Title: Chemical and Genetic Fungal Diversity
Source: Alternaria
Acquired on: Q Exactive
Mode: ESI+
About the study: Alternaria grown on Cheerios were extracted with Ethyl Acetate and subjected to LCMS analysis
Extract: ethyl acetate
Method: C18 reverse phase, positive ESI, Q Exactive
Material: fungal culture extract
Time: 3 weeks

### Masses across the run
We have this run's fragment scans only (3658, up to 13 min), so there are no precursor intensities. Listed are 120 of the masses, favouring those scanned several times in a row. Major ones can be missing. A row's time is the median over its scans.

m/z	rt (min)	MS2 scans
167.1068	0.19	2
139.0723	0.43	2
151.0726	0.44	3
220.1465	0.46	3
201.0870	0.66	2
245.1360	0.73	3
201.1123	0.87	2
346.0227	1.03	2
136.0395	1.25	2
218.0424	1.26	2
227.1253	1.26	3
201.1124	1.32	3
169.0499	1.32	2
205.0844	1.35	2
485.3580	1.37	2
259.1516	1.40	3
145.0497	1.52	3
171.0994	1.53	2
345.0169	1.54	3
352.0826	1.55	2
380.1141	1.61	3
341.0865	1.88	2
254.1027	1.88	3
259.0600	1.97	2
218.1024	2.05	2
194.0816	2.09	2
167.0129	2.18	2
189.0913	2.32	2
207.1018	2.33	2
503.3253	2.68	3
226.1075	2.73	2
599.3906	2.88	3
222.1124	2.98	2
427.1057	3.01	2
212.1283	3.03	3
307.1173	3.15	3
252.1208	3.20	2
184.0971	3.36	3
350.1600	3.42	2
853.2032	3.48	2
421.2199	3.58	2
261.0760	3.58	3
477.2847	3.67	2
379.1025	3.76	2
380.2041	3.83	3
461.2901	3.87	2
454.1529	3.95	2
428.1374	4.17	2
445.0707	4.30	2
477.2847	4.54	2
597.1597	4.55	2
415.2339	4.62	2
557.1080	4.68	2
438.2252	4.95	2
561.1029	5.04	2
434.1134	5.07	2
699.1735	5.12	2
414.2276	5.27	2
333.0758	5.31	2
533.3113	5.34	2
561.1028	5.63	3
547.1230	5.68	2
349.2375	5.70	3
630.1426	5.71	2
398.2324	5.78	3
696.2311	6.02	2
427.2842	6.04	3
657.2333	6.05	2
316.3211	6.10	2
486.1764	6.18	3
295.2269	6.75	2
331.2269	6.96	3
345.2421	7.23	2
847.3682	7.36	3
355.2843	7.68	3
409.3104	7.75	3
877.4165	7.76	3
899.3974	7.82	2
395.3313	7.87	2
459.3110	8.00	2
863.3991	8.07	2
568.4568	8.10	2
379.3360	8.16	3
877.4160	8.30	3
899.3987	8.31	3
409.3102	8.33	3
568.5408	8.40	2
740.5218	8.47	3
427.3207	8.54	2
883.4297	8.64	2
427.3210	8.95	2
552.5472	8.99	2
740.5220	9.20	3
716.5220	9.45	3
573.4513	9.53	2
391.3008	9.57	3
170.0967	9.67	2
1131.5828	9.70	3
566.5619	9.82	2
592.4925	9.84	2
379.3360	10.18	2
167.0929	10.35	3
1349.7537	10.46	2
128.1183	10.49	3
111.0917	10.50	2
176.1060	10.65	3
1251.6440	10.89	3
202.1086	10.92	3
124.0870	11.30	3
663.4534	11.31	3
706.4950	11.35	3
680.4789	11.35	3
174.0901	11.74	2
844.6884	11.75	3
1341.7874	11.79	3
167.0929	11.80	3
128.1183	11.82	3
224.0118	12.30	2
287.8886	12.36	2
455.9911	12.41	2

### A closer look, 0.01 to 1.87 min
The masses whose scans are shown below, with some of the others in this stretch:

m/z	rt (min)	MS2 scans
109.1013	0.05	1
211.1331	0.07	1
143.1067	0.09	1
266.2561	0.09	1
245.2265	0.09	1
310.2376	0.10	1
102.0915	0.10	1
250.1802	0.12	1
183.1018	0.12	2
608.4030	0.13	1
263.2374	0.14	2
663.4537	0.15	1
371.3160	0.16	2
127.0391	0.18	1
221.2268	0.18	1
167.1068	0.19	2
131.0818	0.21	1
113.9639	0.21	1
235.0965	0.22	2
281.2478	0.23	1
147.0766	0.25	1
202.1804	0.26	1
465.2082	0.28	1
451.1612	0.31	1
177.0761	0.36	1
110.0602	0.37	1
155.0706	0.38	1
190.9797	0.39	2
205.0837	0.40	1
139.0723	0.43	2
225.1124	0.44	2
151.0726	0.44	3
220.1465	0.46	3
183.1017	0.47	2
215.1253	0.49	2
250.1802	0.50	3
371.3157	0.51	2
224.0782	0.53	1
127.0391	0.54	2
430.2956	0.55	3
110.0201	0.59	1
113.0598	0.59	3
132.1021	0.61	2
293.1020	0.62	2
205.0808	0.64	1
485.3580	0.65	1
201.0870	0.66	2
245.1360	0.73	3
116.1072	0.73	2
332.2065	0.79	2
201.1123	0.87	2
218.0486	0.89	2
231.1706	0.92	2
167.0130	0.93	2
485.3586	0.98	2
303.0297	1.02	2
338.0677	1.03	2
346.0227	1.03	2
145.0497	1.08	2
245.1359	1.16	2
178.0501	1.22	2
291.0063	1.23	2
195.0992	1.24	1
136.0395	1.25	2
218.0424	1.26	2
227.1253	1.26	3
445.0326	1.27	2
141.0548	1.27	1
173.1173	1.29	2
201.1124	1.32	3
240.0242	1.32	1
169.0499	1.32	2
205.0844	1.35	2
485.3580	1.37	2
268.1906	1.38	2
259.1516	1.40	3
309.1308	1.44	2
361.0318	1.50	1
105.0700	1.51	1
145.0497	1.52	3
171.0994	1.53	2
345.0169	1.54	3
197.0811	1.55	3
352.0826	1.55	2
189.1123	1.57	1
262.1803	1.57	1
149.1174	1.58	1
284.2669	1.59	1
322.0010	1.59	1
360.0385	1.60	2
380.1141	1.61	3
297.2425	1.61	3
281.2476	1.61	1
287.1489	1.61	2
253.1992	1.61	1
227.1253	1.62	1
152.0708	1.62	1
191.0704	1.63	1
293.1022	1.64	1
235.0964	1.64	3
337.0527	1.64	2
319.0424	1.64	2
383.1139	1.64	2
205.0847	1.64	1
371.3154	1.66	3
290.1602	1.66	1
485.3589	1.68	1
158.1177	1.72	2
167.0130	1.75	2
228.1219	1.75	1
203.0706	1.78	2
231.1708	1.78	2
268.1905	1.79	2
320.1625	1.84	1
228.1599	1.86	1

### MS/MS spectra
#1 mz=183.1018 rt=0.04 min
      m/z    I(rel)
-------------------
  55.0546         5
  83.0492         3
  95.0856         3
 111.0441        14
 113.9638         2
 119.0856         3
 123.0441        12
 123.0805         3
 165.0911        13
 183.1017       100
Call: The ion is C10H15O3+.
Fragment ions:
- 55.0546 = C4H7+ (loss of C6H8O3)
- 83.0492 = C5H7O+ (loss of C5H8O2)
- 95.0856 = C7H11+ (loss of C3H4O3)
- 111.0441 = C6H7O2+ (loss of C4H8O)
- 119.0856 = C9H11+ (loss of CH2O2 + H2O)
- 123.0441 = C7H7O2+ (loss of C3H8O)
- 123.0805 = C8H11O+ (loss of C2H4O2)
- 165.0911 = C10H13O2+ (loss of H2O)
- 183.1017 = C10H15O3+ (precursor)

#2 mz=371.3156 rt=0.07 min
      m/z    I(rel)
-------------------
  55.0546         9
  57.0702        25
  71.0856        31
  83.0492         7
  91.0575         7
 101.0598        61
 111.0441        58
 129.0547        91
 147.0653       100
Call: C22H42O4, seen as [M+H]+. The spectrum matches Di(2-ethylhexyl) adipate, CCCCC(CC)COC(=O)CCCCC(=O)OCC(CC)CCCC (MSI level 2). Class: Fatty Acyls.
Fragment ions:
- 55.0546 = C4H7+
- 57.0702 = C4H9+ from *CCCC
- 71.0856 = C5H11+
- 83.0492 = C5H7O+
- 101.0598 = C5H9O2+
- 111.0441 = C6H7O2+
- 129.0547 = C6H9O3+
- 147.0653 = C6H11O4+

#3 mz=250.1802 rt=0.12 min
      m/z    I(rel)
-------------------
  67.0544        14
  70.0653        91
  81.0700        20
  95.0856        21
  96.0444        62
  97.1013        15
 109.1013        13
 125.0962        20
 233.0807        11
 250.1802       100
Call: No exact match. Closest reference: *N1C=CCC1 with * = one 11:1;O3 acyl chain ([M+H-H2O]+ 266.1751), shifted by -15.9949 (-O). Ion formula C15H24NO2+. Treat the relationship as a lead only.
Fragment ions:
- 67.0544 = C5H7+ (loss of C10H17NO2)
- 70.0653 = C4H8N+ (loss of C11H16O2)
- 81.0700 = C6H9+ (loss of C9H15NO2)
- 95.0856 = C7H11+ (loss of C8H13NO2)
- 96.0444 = C5H6NO+ (loss of C10H18O)
- 97.1013 = C7H13+ (loss of C8H11NO2)
- 125.0962 = C8H13O+ (loss of C7H11NO)
- 250.1802 = C15H24NO2+ (precursor)

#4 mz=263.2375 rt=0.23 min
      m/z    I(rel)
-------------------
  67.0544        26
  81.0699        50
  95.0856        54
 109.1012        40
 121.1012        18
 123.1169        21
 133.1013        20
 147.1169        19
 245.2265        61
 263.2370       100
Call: The ion is C18H31O+. Class: Fatty Acyls.
Fragment ions:
- 67.0544 = C5H7+ (loss of C13H24O)
- 81.0699 = C6H9+ (loss of C12H22O)
- 95.0856 = C7H11+ (loss of C11H20O)
- 109.1012 = C8H13+ (loss of C10H18O)
- 121.1012 = C9H13+ (loss of C9H18O)
- 123.1169 = C9H15+ (loss of C9H16O)
- 133.1013 = C10H13+ (loss of C8H18O)
- 147.1169 = C11H15+ (loss of C7H16O)
- 245.2265 = C18H29+ (loss of H2O)
- 263.2370 = C18H31O+ (precursor)

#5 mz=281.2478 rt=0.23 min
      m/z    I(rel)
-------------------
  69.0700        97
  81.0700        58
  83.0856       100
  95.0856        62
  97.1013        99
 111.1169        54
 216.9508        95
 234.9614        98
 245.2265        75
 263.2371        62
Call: The ion is C18H33O2+.
Fragment ions:
- 69.0700 = C5H9+
- 81.0700 = C6H9+
- 83.0856 = C6H11+ (loss of C12H22O2)
- 95.0856 = C7H11+ (loss of C11H22O2)
- 97.1013 = C7H13+ (loss of C11H20O2)
- 111.1169 = C8H15+ (loss of C10H18O2)
- 245.2265 = C18H29+ (loss of 2 H2O)
- 263.2371 = C18H31O+ (loss of H2O)

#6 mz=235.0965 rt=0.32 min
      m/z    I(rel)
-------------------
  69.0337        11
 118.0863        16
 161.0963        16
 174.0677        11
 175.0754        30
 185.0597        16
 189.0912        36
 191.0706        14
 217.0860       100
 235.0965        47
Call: C13H15O4+; most likely C13H14O4 as [M+H]+. No structure assigned.
Fragment ions:
- 69.0337 = C4H5O+ (loss of C9H10O3)
- 161.0963 = C11H13O+ (loss of C2H2O3)
- 174.0677 = C11H10O2+•
- 175.0754 = C11H11O2+ (loss of C2H4O2)
- 185.0597 = C12H9O2+
- 189.0912 = C12H13O2+ (loss of CH2O2)
- 191.0706 = C11H11O3+ (loss of C2H4O)
- 217.0860 = C13H13O3+ (loss of H2O)
- 235.0965 = C13H15O4+ (precursor)

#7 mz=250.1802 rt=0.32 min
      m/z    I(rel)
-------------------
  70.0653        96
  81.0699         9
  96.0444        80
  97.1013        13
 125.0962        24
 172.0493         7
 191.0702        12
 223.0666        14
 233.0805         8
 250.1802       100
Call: C15H24NO2+; most likely C15H23NO2 as [M+H]+. No structure assigned. Class: Organooxygen compounds.
Possible structures for C15H23NO2 [M+H]+ (probability):
- 1-(2,3-dihydro-1H-pyrrol-1-yl)-2-methyldec-8-ene-1,3-dione, CC=CCCCCC(=O)C(C)C(=O)N1C=CCC1, p=0.51
- not listed, p=0.49
Fragment ions:
- 70.0653 = C4H8N+ (loss of C11H16O2)
- 81.0699 = C6H9+ (loss of C9H15NO2)
- 96.0444 = C5H6NO+ (loss of C10H18O)
- 97.1013 = C7H13+ (loss of C8H11NO2)
- 125.0962 = C8H13O+ (loss of C7H11NO)
- 250.1802 = C15H24NO2+ (precursor)

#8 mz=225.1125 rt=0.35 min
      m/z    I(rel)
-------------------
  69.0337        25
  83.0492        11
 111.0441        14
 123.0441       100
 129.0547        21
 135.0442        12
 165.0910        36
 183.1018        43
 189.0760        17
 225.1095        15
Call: The ion is C12H17O4+.
Fragment ions:
- 69.0337 = C4H5O+ (loss of C8H12O3)
- 83.0492 = C5H7O+ (loss of C7H10O3)
- 111.0441 = C6H7O2+ (loss of C6H10O2)
- 123.0441 = C7H7O2+ (loss of C5H10O2)
- 129.0547 = C6H9O3+ (loss of C6H8O)
- 135.0442 = C8H7O2+ (loss of C4H10O2)
- 165.0910 = C10H13O2+ (loss of C2H4O2)
- 183.1018 = C10H15O3+ (loss of C2H2O)

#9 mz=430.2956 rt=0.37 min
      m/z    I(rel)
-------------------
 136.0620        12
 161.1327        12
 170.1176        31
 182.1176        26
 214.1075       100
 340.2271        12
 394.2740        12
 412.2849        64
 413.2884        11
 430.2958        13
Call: [M+H]+ of C26H39NO4; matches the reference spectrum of CCC(C)c1c(O)c(C(=O)C2C3C(C)CC(C)CC3C=CC2C2(C)OC2C)c(O)n1C. Regioisomers cannot be ruled out by MS2.
Fragment ions:
- 161.1327 = C12H17+
- 170.1176 = C9H16NO2+ from *c1c(O)c(C(C)CC)n(C)c1O
- 182.1176 = C10H16NO2+
- 214.1075 = C10H16NO4+
- 340.2271 = C22H30NO2+ (loss of C4H10O2)
- 394.2740 = C26H36NO2+ (loss of 2 H2O)
- 412.2849 = C26H38NO3+ (loss of H2O)
- 430.2958 = C26H40NO4+ (precursor)

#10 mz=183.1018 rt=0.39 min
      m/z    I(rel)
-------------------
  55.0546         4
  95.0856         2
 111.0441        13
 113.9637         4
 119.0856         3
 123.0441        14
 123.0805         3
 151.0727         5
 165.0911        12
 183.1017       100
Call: The ion is C10H15O3+.
Fragment ions:
- 55.0546 = C4H7+ (loss of C6H8O3)
- 95.0856 = C7H11+ (loss of C3H4O3)
- 111.0441 = C6H7O2+ (loss of C4H8O)
- 119.0856 = C9H11+ (loss of CH2O2 + H2O)
- 123.0441 = C7H7O2+ (loss of C3H8O)
- 123.0805 = C8H11O+ (loss of C2H4O2)
- 165.0911 = C10H13O2+ (loss of H2O)
- 183.1017 = C10H15O3+ (precursor)

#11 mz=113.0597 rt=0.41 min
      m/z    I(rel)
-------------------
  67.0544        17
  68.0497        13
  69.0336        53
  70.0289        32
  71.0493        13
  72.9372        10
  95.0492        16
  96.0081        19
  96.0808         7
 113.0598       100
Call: The ion is C6H9O2+. Possibly formed in the source.
Fragment ions:
- 67.0544 = C5H7+ (loss of CH2O2)
- 69.0336 = C4H5O+ (loss of C2H4O)
- 71.0493 = C4H7O+ (loss of C2H2O)
- 95.0492 = C6H7O+ (loss of H2O)
- 113.0598 = C6H9O2+ (precursor)

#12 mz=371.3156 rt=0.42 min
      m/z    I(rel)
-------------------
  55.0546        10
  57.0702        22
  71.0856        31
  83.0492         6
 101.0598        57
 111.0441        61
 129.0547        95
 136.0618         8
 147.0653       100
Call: Di(2-ethylhexyl) adipate, C22H42O4, [M+H]+, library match (level 2). SMILES CCCCC(CC)COC(=O)CCCCC(=O)OCC(CC)CCCC.
Fragment ions:
- 55.0546 = C4H7+
- 57.0702 = C4H9+ from *CCCC
- 71.0856 = C5H11+
- 83.0492 = C5H7O+
- 101.0598 = C5H9O2+
- 111.0441 = C6H7O2+
- 129.0547 = C6H9O3+
- 147.0653 = C6H11O4+

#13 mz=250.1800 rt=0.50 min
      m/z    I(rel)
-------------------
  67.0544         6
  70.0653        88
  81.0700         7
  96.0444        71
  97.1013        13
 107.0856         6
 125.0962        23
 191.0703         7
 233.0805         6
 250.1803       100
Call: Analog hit: *N1C=CCC1 with * = one 11:1;O3 acyl chain | [M+H-H2O]+ | delta -15.9949 | -O. That gives C15H24NO2+. The scaffold is a hypothesis.
Fragment ions:
- 67.0544 = C5H7+ (loss of C10H17NO2)
- 70.0653 = C4H8N+ (loss of C11H16O2)
- 81.0700 = C6H9+ (loss of C9H15NO2)
- 96.0444 = C5H6NO+ (loss of C10H18O)
- 97.1013 = C7H13+ (loss of C8H11NO2)
- 107.0856 = C8H11+ (loss of C7H13NO2)
- 125.0962 = C8H13O+ (loss of C7H11NO)
- 250.1803 = C15H24NO2+ (precursor)

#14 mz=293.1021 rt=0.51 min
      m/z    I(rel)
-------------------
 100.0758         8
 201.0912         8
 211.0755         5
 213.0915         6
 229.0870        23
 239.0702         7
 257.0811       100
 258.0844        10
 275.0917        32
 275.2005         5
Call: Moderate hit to Altenuene, COc1cc(O)c2c(c1)C1=CC(O)C(O)CC1(C)OC2=O; C15H16O6 as [M+H]+. The formula is firmer than the structure.
Fragment ions:
- 201.0912 = C13H13O2+ (loss of C2H4O4)
- 211.0755 = C14H11O2+
- 213.0915 = C14H13O2+ (loss of CH4O4)
- 229.0870 = C14H13O3+ (loss of CH2O2 + H2O)
- 239.0702 = C15H11O3+ (loss of 3 H2O)
- 257.0811 = C15H13O4+ (loss of 2 H2O)
- 275.0917 = C15H15O5+ (loss of H2O)

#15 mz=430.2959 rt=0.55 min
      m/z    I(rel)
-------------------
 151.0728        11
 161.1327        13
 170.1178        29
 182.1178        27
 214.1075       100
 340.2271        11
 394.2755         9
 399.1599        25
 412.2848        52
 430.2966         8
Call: [M+H]+ of C26H39NO4; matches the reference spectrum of CCC(C)c1c(O)c(C(=O)C2C3C(C)CC(C)CC3C=CC2C2(C)OC2C)c(O)n1C. A positional isomer or stereoisomer could give the same spectrum.
Fragment ions:
- 161.1327 = C12H17+
- 170.1178 = C9H16NO2+ from *c1c(O)c(C(C)CC)n(C)c1O
- 182.1178 = C10H16NO2+
- 214.1075 = C10H16NO4+
- 340.2271 = C22H30NO2+ (loss of C4H10O2)
- 394.2755 = C26H36NO2+ (loss of 2 H2O)
- 412.2848 = C26H38NO3+ (loss of H2O)
- 430.2966 = C26H40NO4+ (precursor)

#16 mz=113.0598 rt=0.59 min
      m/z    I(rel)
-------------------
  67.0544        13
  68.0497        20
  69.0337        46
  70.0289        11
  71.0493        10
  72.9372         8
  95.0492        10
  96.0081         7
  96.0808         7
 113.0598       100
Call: The ion is C6H9O2+.
Possible structures for C6H10O3 [M+H-H2O]+ (probability):
- (Hydroxyethyl)methacrylate, C=C(C)C(=O)OCCO, p=0.14
- not listed, p=0.86
Fragment ions:
- 67.0544 = C5H7+ (loss of CH2O2)
- 69.0337 = C4H5O+ (loss of C2H4O)
- 71.0493 = C4H7O+ (loss of C2H2O)
- 95.0492 = C6H7O+ (loss of H2O)
- 113.0598 = C6H9O2+ (precursor)

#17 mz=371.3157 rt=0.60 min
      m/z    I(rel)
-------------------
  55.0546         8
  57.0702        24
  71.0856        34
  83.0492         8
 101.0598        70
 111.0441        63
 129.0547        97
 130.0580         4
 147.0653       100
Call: Di(2-ethylhexyl) adipate, C22H42O4, [M+H]+, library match (level 2). SMILES CCCCC(CC)COC(=O)CCCCC(=O)OCC(CC)CCCC A positional isomer or stereoisomer could give the same spectrum.
Fragment ions:
- 55.0546 = C4H7+
- 57.0702 = C4H9+ from *CCCC
- 71.0856 = C5H11+
- 83.0492 = C5H7O+
- 101.0598 = C5H9O2+
- 111.0441 = C6H7O2+
- 129.0547 = C6H9O3+
- 147.0653 = C6H11O4+

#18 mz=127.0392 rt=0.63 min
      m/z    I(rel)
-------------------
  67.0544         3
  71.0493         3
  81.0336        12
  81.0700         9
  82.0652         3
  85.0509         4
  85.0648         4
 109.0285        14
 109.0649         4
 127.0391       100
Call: The ion is C6H7O3+.
Fragment ions:
- 71.0493 = C4H7O+ (loss of C2O2)
- 81.0336 = C5H5O+ (loss of CH2O2)
- 109.0285 = C6H5O2+ (loss of H2O)
- 127.0391 = C6H7O3+ (precursor)

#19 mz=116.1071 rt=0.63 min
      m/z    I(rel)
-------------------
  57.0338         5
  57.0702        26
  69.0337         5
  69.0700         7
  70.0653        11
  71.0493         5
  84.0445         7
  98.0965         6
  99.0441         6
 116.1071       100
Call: The ion is C6H14NO+. Possibly formed in the source.
Fragment ions:
- 57.0338 = C3H5O+ (loss of C3H9N)
- 57.0702 = C4H9+ (loss of C2H5NO)
- 69.0700 = C5H9+ (loss of CH5NO)
- 70.0653 = C4H8N+ (loss of C2H6O)
- 71.0493 = C4H7O+ (loss of C2H7N)
- 98.0965 = C6H12N+ (loss of H2O)
- 116.1071 = C6H14NO+ (precursor)

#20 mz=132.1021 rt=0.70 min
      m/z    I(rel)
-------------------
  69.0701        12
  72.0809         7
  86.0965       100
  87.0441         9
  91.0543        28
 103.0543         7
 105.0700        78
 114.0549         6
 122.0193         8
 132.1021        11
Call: C6H14NO2+; most likely C6H13NO2 as [M+H]+. No structure assigned. Class: Carboxylic acids and derivatives.
Possible structures for C6H13NO2 [M+H]+ (probability):
- Leucine, CC(C)CC(N)C(=O)O, p=0.15
- Isoleucine, CCC(C)C(N)C(=O)O, p=0.04
- Norleucine, CCCCC(N)C(=O)O, p=0.04
- not listed, p=0.77
Fragment ions:
- 69.0701 = C5H9+ (loss of CH5NO2)
- 72.0809 = C4H10N+ (loss of C2H4O2)
- 86.0965 = C5H12N+ (loss of CH2O2)
- 87.0441 = C4H7O2+ (loss of C2H7N)
- 132.1021 = C6H14NO2+ (precursor)

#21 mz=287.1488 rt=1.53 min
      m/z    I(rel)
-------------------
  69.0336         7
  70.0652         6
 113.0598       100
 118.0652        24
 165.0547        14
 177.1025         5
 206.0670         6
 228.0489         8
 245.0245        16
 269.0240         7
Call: Tentatively C=C(C)C(=O)OCCOCCOCCOC(=O)C(=C)C (C14H22O6, [M+H]+).
Possible structures for C14H22O6 [M+H]+ (probability):
- C=C(C)C(=O)OCCOCCOCCOC(=O)C(=C)C, p=0.61
- not listed, p=0.39
Fragment ions:
- 69.0336 = C4H5O+
- 113.0598 = C6H9O2+ (loss of C8H14O4)

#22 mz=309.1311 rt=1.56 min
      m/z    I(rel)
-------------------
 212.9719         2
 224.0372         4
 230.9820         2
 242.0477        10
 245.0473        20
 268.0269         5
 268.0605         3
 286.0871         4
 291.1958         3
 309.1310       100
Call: Best ion formula, uncertain: C14H22NaO6+. Another ion of the same compound would help confirm this.

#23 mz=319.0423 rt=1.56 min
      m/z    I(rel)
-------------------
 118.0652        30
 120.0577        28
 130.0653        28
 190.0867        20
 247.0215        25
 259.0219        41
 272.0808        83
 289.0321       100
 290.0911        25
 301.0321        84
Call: Reads as metal adduct ion.

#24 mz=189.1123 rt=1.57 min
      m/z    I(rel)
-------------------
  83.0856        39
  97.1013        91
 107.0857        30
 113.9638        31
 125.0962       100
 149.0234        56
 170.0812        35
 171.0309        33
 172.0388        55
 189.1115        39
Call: Losses from the precursor: CH2O2 + H2O to 125.0962. Low-mass fragments fit 125.0962 C8H13O+, 97.1013 C7H13+, 83.0856 C6H11+. Formula: undetermined. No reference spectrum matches.

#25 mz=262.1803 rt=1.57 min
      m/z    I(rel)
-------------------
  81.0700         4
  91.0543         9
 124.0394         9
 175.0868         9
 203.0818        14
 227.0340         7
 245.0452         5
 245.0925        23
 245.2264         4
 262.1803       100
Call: Best ion formula, uncertain: C16H24NO2+. A better scan would help confirm this.

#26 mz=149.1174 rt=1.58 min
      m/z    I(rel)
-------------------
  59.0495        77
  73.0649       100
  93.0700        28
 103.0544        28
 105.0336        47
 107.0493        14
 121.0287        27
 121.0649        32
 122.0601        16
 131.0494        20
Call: C7H17O3+; most likely C7H16O3 as [M+H]+. No structure assigned.

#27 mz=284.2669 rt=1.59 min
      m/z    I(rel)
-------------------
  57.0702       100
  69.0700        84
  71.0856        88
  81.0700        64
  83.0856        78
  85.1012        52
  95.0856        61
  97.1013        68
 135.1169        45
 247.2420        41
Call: Low-mass fragments fit 83.0856 C6H11+, 81.0700 C6H9+, 71.0856 C5H11+, 69.0700 C5H9+, 57.0702 C4H9+. Formula: undetermined. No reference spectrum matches.

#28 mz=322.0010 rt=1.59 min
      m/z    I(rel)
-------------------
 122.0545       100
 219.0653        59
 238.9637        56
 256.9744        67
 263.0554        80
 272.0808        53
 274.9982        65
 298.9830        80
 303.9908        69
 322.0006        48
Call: Best ion formula, uncertain: C13H11Cl2NNaO3+. Another ion of the same compound would help confirm this.

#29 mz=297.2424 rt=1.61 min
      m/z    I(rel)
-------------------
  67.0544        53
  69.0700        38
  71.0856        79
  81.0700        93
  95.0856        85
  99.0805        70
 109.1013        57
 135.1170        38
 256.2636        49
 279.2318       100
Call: Losses from the precursor: H2O to 279.2318. Low-mass fragments fit 135.1170 C10H15+, 109.1013 C8H13+, 99.0805 C6H11O+, 95.0856 C7H11+, 81.0700 C6H9+, 71.0856 C5H11+, 69.0700 C5H9+, 67.0544 C5H7+. Formula: undetermined. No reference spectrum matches.

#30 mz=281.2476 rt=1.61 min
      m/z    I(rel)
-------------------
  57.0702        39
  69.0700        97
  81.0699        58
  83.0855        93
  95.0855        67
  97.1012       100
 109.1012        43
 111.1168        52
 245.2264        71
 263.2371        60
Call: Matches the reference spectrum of FA 18:2: C18H32O2, ion [M+H]+. Double-bond position and branching are not determined.
Fragment ions:
- 57.0702 = C4H9+
- 69.0700 = C5H9+
- 81.0699 = C6H9+
- 83.0855 = C6H11+ (loss of C12H22O2)
- 95.0855 = C7H11+ (loss of C11H22O2)
- 97.1012 = C7H13+ (loss of C11H20O2)
- 109.1012 = C8H13+ (loss of C10H20O2)
- 111.1168 = C8H15+ (loss of C10H18O2)
- 245.2264 = C18H29+ (loss of 2 H2O)
- 263.2371 = C18H31O+ (loss of H2O)

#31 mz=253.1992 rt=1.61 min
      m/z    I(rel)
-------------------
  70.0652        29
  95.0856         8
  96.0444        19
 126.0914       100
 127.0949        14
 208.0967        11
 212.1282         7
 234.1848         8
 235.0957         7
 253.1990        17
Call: The ion is C15H26NO2+. The selected precursor is its M+1 isotope peak.

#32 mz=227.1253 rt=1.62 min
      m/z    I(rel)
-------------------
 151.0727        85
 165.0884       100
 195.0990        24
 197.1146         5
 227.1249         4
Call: Best ion formula, uncertain: C8H15N6O2+. Another ion of the same compound would help confirm this.
Fragment ions:
- 165.0884 = C6H9N6+ (loss of C2H6O2)
- 195.0990 = C7H11N6O+ (loss of CH4O)
- 197.1146 = C7H13N6O+ (loss of CH2O)
- 227.1249 = C8H15N6O2+ (precursor)

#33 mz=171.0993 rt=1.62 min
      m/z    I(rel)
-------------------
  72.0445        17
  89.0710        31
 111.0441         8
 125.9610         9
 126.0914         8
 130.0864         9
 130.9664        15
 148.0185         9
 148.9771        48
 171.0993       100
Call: Comes out with scan 26, and together they fit one molecule, C7H16O3, as [M+H]+ there and [M+Na]+ here. From this scan alone: Low-mass fragments fit 130.0864 C6H12NO2+, 126.0914 C7H12NO+, 111.0441 C6H7O2+. Formula: undetermined. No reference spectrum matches.

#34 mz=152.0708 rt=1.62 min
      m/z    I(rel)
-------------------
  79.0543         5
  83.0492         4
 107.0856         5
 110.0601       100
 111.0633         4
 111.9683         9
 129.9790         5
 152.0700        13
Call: Tentatively Acetaminophen, CC(=O)Nc1ccc(O)cc1 (C8H9NO2, [M+H]+).
Possible structures for C8H9NO2 [M+H]+ (probability):
- Acetaminophen, CC(=O)Nc1ccc(O)cc1, p=0.51
- 3-Acetamidophenol, CC(=O)Nc1cccc(O)c1, p=0.13
- N-(6-oxocyclohexa-1,4-dien-1-yl)acetamide, CC(=O)NC1=CCC=CC1=O, p=0.03
- not listed, p=0.33
Fragment ions:
- 79.0543 = C6H7+ (loss of C2H3NO2)
- 83.0492 = C5H7O+ (loss of C3H3NO)
- 110.0601 = C6H8NO+ (loss of C2H2O)
- 152.0700 = C8H10NO2+ (precursor)

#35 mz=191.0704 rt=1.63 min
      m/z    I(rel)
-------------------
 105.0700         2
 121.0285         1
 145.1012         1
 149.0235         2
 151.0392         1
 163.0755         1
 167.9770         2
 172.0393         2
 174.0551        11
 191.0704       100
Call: Best ion formula, uncertain: C11H11O3+. A better scan would help confirm this.

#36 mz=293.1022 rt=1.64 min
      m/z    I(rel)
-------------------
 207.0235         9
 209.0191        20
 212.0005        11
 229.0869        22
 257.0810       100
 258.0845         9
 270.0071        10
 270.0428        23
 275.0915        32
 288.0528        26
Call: Tentatively Altenuene, COc1cc(O)c2c(c1)C1=CC(O)C(O)CC1(C)OC2=O (C15H16O6, [M+H]+). A better scan would help confirm this.
Possible structures for C15H16O6 [M+H]+ (probability):
- Altenuene, COc1cc(O)c2c(c1)C1=CC(O)C(O)CC1(C)OC2=O, p=0.57
- not listed, p=0.43
Fragment ions:
- 229.0869 = C14H13O3+ (loss of CH2O2 + H2O)
- 257.0810 = C15H13O4+ (loss of 2 H2O)
- 275.0915 = C15H15O5+ (loss of H2O)

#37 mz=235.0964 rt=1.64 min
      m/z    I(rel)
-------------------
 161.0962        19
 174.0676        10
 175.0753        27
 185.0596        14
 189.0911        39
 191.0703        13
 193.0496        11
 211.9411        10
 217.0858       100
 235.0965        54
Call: C13H15O4+; most likely C13H14O4 as [M+H]+. No structure assigned.
Fragment ions:
- 161.0962 = C11H13O+ (loss of C2H2O3)
- 175.0753 = C11H11O2+ (loss of C2H4O2)
- 185.0596 = C12H9O2+
- 189.0911 = C12H13O2+ (loss of CH2O2)
- 191.0703 = C11H11O3+ (loss of C2H4O)
- 193.0496 = C10H9O4+ (loss of C3H6)
- 217.0858 = C13H13O3+ (loss of H2O)
- 235.0965 = C13H15O4+ (precursor)

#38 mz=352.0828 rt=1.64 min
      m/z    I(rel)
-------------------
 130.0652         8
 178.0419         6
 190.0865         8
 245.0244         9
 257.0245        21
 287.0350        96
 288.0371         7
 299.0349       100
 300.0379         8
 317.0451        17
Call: Tentatively CC(=O)Nc1ccc(C(O)C(CO)NC(=O)C(Cl)Cl)cc1 (C13H16Cl2N2O4, [M+NH4]+). Class: Benzene and substituted derivatives.
Possible structures for C13H16Cl2N2O4 [M+NH4]+ (probability):
- CC(=O)Nc1ccc(C(O)C(CO)NC(=O)C(Cl)Cl)cc1, p=0.67
- CC(=O)Nc1cccc(C(O)C(CO)NC(=O)C(Cl)Cl)c1 (in silico), p=0.03
- not listed, p=0.30
Fragment ions:
- 130.0652 = C9H8N+
- 178.0419 = C10H9ClN+
- 190.0865 = C11H12NO2+
- 245.0244 = C10H11Cl2N2O+ (loss of C3H9NO3)
- 257.0245 = C11H11Cl2N2O+
- 287.0350 = C12H13Cl2N2O2+
- 299.0349 = C13H13Cl2N2O2+ (loss of 2 H2O + NH3)
- 317.0451 = C13H15Cl2N2O3+ (loss of H2O + NH3)

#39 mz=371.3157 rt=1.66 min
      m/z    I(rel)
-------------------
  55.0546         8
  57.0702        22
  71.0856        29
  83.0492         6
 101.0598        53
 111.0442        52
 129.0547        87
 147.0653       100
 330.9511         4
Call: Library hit: Di(2-ethylhexyl) adipate; C22H42O4; [M+H]+; CCCCC(CC)COC(=O)CCCCC(=O)OCC(CC)CCCC.
Fragment ions:
- 55.0546 = C4H7+
- 57.0702 = C4H9+ from *CCCC
- 71.0856 = C5H11+
- 83.0492 = C5H7O+
- 101.0598 = C5H9O2+
- 111.0442 = C6H7O2+
- 129.0547 = C6H9O3+
- 147.0653 = C6H11O4+

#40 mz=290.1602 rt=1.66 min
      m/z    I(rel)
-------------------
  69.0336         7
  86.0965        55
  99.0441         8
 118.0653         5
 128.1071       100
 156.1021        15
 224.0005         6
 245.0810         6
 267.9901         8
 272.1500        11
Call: C13H24NO6+; most likely C13H23NO6 as [M+H]+. No structure assigned.
Fragment ions:
- 69.0336 = C4H5O+
- 86.0965 = C5H12N+
- 99.0441 = C5H7O2+ (loss of C8H17NO4)
- 118.0653 = C8H8N+
- 128.1071 = C7H14NO+ (loss of C6H10O5)
- 156.1021 = C8H14NO2+ (loss of C5H10O4)
- 272.1500 = C13H22NO5+ (loss of H2O)

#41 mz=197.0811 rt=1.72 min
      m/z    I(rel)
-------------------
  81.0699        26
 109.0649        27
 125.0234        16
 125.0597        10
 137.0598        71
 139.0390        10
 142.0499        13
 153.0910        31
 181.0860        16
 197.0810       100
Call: C10H13O4+; most likely C10H12O4 as [M+H]+. No structure assigned.
Fragment ions:
- 81.0699 = C6H9+ (loss of C4H4O4)
- 109.0649 = C7H9O+ (loss of C3H4O3)
- 125.0234 = C6H5O3+ (loss of C4H8O)
- 125.0597 = C7H9O2+ (loss of C3H4O2)
- 137.0598 = C8H9O2+ (loss of C2H4O2)
- 139.0390 = C7H7O3+ (loss of C3H6O)
- 153.0910 = C9H13O2+ (loss of CO2)
- 197.0810 = C10H13O4+ (precursor)

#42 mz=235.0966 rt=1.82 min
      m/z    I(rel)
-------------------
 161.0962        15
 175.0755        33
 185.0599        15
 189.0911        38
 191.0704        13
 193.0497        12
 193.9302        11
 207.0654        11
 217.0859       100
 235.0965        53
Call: C13H15O4+; most likely C13H14O4 as [M+H]+. No structure assigned.
Fragment ions:
- 161.0962 = C11H13O+ (loss of C2H2O3)
- 175.0755 = C11H11O2+ (loss of C2H4O2)
- 185.0599 = C12H9O2+
- 189.0911 = C12H13O2+ (loss of CH2O2)
- 191.0704 = C11H11O3+ (loss of C2H4O)
- 193.0497 = C10H9O4+ (loss of C3H6)
- 207.0654 = C11H11O4+ (loss of C2H4)
- 217.0859 = C13H13O3+ (loss of H2O)
- 235.0965 = C13H15O4+ (precursor)

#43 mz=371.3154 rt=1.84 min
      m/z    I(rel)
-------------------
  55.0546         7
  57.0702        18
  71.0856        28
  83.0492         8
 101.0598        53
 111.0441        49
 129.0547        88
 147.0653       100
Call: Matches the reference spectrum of Di(2-ethylhexyl) adipate. Formula C22H42O4, ion [M+H]+, structure CCCCC(CC)COC(=O)CCCCC(=O)OCC(CC)CCCC.
Fragment ions:
- 55.0546 = C4H7+
- 57.0702 = C4H9+ from *CCCC
- 71.0856 = C5H11+
- 83.0492 = C5H7O+
- 101.0598 = C5H9O2+
- 111.0441 = C6H7O2+
- 129.0547 = C6H9O3+
- 147.0653 = C6H11O4+

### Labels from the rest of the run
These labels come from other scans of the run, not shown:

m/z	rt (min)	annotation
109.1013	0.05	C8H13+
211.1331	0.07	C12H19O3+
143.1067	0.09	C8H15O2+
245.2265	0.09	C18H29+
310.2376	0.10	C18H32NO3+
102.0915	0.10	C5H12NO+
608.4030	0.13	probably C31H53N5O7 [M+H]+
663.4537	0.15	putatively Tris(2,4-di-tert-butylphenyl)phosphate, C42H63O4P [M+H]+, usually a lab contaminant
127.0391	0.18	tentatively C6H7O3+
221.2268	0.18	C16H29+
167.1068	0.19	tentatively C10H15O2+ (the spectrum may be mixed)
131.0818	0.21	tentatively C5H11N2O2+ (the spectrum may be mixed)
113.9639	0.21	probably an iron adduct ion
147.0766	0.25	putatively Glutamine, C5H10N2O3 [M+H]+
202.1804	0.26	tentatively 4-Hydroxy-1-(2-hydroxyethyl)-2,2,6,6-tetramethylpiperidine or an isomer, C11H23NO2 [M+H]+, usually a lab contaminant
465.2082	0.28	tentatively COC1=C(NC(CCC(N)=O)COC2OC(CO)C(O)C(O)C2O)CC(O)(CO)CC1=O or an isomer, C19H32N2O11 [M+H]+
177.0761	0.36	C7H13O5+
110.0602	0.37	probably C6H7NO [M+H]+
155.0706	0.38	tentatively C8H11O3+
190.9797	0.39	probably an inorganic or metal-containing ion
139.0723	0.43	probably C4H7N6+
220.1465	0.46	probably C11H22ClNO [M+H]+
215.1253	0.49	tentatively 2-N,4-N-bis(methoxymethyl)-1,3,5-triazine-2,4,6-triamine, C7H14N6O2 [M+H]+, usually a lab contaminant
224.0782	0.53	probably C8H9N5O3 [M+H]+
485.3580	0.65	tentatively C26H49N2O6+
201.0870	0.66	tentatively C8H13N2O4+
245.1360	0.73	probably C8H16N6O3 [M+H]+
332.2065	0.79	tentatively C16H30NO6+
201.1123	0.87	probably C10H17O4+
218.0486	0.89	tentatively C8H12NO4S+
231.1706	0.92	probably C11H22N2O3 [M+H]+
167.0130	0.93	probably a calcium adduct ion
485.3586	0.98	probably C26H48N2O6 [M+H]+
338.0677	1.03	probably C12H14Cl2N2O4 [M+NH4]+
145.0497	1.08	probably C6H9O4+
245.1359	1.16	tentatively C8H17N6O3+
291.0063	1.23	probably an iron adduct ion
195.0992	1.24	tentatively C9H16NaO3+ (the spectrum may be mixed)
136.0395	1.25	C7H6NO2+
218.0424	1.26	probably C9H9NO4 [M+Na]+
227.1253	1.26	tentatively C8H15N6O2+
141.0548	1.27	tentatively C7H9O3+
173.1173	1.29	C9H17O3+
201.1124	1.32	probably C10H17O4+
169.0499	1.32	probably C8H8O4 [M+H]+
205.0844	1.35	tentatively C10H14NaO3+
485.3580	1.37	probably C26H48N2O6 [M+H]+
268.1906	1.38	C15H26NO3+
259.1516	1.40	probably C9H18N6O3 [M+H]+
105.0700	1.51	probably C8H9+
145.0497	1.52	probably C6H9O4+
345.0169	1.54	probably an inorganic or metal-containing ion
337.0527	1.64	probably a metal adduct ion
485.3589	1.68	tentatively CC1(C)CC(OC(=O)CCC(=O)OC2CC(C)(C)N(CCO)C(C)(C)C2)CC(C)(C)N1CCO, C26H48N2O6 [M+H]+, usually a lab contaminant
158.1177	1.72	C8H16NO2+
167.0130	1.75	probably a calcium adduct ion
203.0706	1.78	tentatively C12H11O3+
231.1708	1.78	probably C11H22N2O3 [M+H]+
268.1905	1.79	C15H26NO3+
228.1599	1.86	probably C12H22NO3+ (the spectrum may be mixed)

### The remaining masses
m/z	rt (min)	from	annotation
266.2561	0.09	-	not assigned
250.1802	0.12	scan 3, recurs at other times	C15H24NO2+ (perhaps background, or a peak's tail)
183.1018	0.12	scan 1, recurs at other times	C10H15O3+ (perhaps background, or a peak's tail)
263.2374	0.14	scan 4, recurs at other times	C18H31O+ (perhaps background, or a peak's tail)
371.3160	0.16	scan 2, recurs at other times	putatively Di(2-ethylhexyl) adipate, C22H42O4 [M+H]+, usually a lab contaminant (perhaps background, or a peak's tail)
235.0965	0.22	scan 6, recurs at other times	probably C13H14O4 [M+H]+ (perhaps background, or a peak's tail)
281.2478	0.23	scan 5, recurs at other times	C18H33O2+ (perhaps background, or a peak's tail)
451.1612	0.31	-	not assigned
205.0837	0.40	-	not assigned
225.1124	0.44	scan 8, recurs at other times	C12H17O4+ (perhaps background, or a peak's tail)
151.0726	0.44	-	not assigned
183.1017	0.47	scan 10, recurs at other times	C10H15O3+ (perhaps background, or a peak's tail)
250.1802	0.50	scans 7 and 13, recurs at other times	probably C15H23NO2 [M+H]+ (perhaps background, or a peak's tail)
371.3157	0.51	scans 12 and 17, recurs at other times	putatively Di(2-ethylhexyl) adipate, C22H42O4 [M+H]+, usually a lab contaminant (perhaps background, or a peak's tail)
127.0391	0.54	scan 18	C6H7O3+
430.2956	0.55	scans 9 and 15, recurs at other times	putatively CCC(C)c1c(O)c(C(=O)C2C3C(C)CC(C)CC3C=CC2C2(C)OC2C)c(O)n1C, C26H39NO4 [M+H]+ (perhaps background, or a peak's tail)
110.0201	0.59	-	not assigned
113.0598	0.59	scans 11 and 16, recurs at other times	C6H9O2+ (perhaps background, or a peak's tail)
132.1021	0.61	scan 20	probably C6H13NO2 [M+H]+
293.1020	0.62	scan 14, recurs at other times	tentatively Altenuene or an isomer, C15H16O6 [M+H]+ (perhaps background, or a peak's tail)
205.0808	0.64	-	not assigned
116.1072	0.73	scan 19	C6H14NO+
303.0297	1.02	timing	probably [M+H-H2O]+ of the molecule that gives 338.0677 (C12H14Cl2N2O4)
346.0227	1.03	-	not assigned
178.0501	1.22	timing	probably [M+H-H2O]+ of the molecule that gives 218.0424 (C9H9NO4)
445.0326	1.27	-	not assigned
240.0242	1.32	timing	probably [M+2Na-H]+ of the molecule that gives 218.0424 (C9H9NO4)
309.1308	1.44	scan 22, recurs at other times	tentatively C14H22NaO6+ (perhaps background, or a peak's tail)
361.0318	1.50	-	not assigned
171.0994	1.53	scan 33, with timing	probably [M+Na]+ of the molecule that gives 149.1174 (C7H16O3)
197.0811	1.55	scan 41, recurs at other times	probably C10H12O4 [M+H]+ (perhaps background, or a peak's tail)
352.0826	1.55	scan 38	tentatively CC(=O)Nc1ccc(C(O)C(CO)NC(=O)C(Cl)Cl)cc1, C13H16Cl2N2O4 [M+NH4]+
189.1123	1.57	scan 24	not assigned
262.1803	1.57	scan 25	tentatively C16H24NO2+
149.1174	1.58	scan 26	probably C7H16O3 [M+H]+
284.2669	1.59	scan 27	not assigned
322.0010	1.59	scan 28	tentatively C13H11Cl2NNaO3+
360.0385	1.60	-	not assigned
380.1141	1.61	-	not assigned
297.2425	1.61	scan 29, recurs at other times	not assigned (perhaps background, or a peak's tail)
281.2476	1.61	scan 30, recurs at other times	putatively FA 18:2, C18H32O2 [M+H]+ (perhaps background, or a peak's tail)
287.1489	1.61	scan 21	tentatively C=C(C)C(=O)OCCOCCOCCOC(=O)C(=C)C, C14H22O6 [M+H]+, usually a lab contaminant
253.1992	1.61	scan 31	perhaps an isotope peak of C15H26NO2+
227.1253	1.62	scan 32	tentatively C8H15N6O2+
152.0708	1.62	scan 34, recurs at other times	tentatively Acetaminophen, C8H9NO2 [M+H]+ (perhaps background, or a peak's tail)
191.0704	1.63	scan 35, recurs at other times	tentatively C11H11O3+ (perhaps background, or a peak's tail)
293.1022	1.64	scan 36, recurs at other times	tentatively Altenuene, C15H16O6 [M+H]+ (perhaps background, or a peak's tail)
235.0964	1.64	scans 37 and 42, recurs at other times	probably C13H14O4 [M+H]+ (perhaps background, or a peak's tail)
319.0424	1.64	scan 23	probably a metal adduct ion
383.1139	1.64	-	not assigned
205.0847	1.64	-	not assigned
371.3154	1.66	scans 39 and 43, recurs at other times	putatively Di(2-ethylhexyl) adipate, C22H42O4 [M+H]+, usually a lab contaminant (perhaps background, or a peak's tail)
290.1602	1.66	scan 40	probably C13H23NO6 [M+H]+
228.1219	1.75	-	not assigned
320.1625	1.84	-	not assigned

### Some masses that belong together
- At 1.03 min, 2 masses probably come from one molecule, C12H14Cl2N2O4: 338.0677 [M+NH4]+ and 303.0297 [M+H-H2O]+.
- At 1.26 min, 3 masses probably come from one molecule, C9H9NO4: 218.0424 [M+Na]+, 178.0501 [M+H-H2O]+ and 240.0242 [M+2Na-H]+.
- At 1.58 min, 2 masses probably come from one molecule, C7H16O3: 149.1174 [M+H]+ and 171.0994 [M+Na]+.